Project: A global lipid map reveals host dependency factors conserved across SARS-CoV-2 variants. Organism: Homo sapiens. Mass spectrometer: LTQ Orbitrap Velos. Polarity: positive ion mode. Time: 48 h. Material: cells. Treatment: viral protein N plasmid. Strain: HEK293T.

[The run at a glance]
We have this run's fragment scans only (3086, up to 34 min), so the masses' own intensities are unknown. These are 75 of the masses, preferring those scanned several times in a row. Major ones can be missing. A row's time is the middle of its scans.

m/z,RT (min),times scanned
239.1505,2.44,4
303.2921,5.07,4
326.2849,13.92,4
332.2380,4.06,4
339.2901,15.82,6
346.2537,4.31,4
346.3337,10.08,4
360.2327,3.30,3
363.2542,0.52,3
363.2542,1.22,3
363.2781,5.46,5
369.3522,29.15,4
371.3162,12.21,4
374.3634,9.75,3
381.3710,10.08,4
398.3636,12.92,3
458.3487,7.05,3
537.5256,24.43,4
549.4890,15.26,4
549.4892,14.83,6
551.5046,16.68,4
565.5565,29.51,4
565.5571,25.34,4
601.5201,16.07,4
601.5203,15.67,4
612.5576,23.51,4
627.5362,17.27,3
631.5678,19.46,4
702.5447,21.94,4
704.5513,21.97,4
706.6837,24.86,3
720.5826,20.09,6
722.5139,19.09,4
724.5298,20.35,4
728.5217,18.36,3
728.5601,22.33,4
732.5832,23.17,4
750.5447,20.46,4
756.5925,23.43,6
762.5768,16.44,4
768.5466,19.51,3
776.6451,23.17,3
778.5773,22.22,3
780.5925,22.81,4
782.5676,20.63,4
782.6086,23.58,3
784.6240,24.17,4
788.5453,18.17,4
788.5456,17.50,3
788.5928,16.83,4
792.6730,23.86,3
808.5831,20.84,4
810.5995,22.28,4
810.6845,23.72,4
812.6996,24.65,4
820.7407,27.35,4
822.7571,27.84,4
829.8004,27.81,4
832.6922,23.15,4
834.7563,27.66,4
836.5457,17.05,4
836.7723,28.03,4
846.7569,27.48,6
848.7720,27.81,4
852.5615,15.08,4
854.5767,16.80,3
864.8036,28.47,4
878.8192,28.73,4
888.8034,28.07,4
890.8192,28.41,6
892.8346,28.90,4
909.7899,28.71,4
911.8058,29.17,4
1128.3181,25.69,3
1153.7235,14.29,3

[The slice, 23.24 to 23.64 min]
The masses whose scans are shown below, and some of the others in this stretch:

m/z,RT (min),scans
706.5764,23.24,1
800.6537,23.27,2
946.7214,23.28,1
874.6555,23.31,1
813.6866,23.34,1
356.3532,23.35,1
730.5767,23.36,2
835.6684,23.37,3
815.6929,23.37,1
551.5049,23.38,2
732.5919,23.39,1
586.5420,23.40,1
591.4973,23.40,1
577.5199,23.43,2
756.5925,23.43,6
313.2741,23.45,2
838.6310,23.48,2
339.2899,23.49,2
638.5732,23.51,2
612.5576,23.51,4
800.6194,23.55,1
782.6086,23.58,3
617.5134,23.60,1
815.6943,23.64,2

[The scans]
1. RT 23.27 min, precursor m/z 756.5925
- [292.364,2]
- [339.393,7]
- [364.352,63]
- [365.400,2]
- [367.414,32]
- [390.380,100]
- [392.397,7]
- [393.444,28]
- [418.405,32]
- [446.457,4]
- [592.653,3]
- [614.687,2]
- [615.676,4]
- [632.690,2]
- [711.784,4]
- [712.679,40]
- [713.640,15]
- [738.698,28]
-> Composition C43H83NO7P+; not identified further. A better scan would help confirm this. Much of the strong signal is not assigned to this ion.

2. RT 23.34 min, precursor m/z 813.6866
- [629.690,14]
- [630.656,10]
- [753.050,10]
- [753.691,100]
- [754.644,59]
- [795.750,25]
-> Ion formula probably C47H94N2O6P+. A better scan would help confirm this.

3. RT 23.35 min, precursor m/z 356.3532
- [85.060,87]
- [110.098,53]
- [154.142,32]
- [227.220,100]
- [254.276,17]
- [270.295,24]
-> Ion C22H46NO2+, likely [M+H]+ of C22H45NO2; structure open. Much of the strong signal is not assigned to this ion.

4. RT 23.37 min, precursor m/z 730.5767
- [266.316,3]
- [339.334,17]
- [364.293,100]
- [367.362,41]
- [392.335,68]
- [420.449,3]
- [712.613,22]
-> Ion formula probably C41H81NO7P+. A better scan would help confirm this. Much of the strong signal is not assigned to this ion.

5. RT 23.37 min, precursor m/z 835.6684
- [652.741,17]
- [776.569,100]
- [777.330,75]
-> Composition C47H93N2NaO6P+; not identified further. A better scan would help confirm this. Much of the strong signal is not assigned to this ion.

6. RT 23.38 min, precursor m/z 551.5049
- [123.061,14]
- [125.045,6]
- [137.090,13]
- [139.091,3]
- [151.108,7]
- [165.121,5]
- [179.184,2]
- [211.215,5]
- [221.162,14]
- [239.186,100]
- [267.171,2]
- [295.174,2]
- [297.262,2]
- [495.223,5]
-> Composition C35H67O4+; not identified further. A better scan would help confirm this. Much of the strong signal is not assigned to this ion.

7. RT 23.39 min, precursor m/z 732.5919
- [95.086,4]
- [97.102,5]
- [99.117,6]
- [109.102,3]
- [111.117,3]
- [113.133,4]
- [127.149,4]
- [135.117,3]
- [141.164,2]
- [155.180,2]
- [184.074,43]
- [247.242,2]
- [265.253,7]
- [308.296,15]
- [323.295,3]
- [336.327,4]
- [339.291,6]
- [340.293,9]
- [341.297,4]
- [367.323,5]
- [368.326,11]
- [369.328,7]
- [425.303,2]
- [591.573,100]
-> Composition C41H83NO7P+; not identified further. Likely class: Glycerophospholipids.
Fragment ions: 591.573: C39H75O3+ | 367.323: C23H43O3+ | 339.291: C21H39O3+ | 308.296: C20H38NO+ | 265.253: C18H33O+ | 184.074: C5H15NO4P+ | 99.117: C7H15+ | 97.102: C7H13+ | 95.086: C7H11+

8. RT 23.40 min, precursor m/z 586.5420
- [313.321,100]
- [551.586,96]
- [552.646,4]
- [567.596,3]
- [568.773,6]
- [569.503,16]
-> Composition C35H72NO5+; not identified further. A better scan would help confirm this. Much of the strong signal is not assigned to this ion.

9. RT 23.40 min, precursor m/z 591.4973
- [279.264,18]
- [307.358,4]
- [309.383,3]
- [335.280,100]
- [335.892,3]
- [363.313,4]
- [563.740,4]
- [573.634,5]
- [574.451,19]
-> Ion formula probably C35H68NaO5+.
Fragment ions: 363.313: C20H43O5+ | 335.280: C18H39O5+

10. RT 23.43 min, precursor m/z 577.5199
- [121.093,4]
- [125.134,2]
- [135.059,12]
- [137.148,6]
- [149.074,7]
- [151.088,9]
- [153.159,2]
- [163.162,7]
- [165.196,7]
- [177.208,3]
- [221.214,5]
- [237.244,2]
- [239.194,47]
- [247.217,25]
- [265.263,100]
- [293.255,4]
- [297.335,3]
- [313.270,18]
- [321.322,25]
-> Composition C37H69O4+; not identified further. A better scan would help confirm this. Much of the strong signal is not assigned to this ion.

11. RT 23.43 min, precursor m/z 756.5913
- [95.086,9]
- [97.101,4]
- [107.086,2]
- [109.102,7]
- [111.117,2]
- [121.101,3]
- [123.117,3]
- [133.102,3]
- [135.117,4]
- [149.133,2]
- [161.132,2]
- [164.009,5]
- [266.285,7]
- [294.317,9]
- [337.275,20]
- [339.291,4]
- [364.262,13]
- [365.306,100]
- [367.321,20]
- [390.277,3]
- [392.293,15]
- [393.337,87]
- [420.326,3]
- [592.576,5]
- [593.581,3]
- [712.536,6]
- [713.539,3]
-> Composition C43H83NO7P+; not identified further. Likely class: Glycerophospholipids.
Fragment ions: 393.337: C25H45O3+ | 392.293: C20H43NO4P+ | 367.321: C23H43O3+ | 365.306: C23H41O3+ | 364.262: C18H39NO4P+ | 337.275: C21H37O3+ | 294.317: C20H40N+ | 266.285: C18H36N+ | 109.102: C8H13+ | 97.101: C7H13+ | 95.086: C7H11+

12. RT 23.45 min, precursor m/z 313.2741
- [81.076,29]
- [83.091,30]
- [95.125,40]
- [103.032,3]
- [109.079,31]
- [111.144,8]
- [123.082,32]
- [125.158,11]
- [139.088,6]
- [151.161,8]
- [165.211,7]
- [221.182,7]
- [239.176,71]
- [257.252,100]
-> Ion formula probably C19H37O3+. A better scan would help confirm this. Much of the strong signal is not assigned to this ion.

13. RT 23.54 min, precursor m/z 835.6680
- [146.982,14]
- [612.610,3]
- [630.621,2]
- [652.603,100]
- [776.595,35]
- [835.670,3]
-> [M+Na]+ of SM 42:2;O2, C47H93N2O6P.
Fragment ions: 835.670: precursor | 776.595: C44H84NNaO6P+ | 146.982: C2H5NaO4P+

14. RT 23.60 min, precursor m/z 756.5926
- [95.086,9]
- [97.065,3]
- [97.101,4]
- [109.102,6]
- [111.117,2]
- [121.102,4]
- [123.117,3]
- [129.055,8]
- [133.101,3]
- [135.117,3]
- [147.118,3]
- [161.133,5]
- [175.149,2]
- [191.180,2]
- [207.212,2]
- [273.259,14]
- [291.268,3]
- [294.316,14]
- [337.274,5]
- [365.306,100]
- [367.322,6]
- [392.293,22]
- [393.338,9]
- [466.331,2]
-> Composition C43H83NO7P+; not identified further. Likely class: Glycerophospholipids.
Fragment ions: 393.338: C25H45O3+ | 392.293: C20H43NO4P+ | 367.322: C23H43O3+ | 365.306: C23H41O3+ | 337.274: C21H37O3+ | 294.316: C20H40N+ | 273.259: C20H33+ | 161.133: C12H17+ | 129.055: C6H9O3+ | 109.102: C8H13+ | 95.086: C7H11+

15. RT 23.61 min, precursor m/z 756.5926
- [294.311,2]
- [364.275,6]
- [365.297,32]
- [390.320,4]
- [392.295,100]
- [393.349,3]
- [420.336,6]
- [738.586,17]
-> Composition C43H83NO7P+; not identified further. Likely class: Glycerophospholipids.
Fragment ions: 392.295: C27H38NO+

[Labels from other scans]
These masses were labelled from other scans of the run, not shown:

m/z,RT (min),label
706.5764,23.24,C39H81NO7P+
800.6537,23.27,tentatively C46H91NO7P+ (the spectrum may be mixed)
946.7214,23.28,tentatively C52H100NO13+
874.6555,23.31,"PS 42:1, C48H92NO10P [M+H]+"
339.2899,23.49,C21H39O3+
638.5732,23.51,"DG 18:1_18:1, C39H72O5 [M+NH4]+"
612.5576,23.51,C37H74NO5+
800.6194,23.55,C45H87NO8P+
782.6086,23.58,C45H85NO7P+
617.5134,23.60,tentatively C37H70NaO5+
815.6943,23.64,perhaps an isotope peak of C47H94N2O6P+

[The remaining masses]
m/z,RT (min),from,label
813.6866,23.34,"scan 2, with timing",probably [M+H]+ of the molecule that gives 835.6684 (SM 42:2;O2)
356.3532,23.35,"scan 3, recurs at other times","probably C22H45NO2 [M+H]+ (the spectrum may be mixed) (perhaps background, or a peak's tail)"
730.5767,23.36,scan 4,tentatively C41H81NO7P+ (the spectrum may be mixed)
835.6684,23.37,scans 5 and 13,"SM 42:2;O2, C47H93N2O6P [M+Na]+"
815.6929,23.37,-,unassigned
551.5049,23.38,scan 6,probably C35H67O4+ (the spectrum may be mixed)
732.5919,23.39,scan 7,C41H83NO7P+
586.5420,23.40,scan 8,probably C35H72NO5+ (the spectrum may be mixed)
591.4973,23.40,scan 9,tentatively C35H68NaO5+
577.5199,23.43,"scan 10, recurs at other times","probably C37H69O4+ (the spectrum may be mixed) (perhaps background, or a peak's tail)"
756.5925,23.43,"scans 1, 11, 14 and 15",probably C43H83NO7P+ (the spectrum may be mixed)
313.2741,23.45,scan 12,tentatively C19H37O3+ (the spectrum may be mixed)
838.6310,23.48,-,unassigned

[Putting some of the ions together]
- At 23.37 min, 2 masses probably come from one molecule, SM 42:2;O2 (C47H93N2O6P): 835.6684 [M+Na]+ and 813.6866 [M+H]+.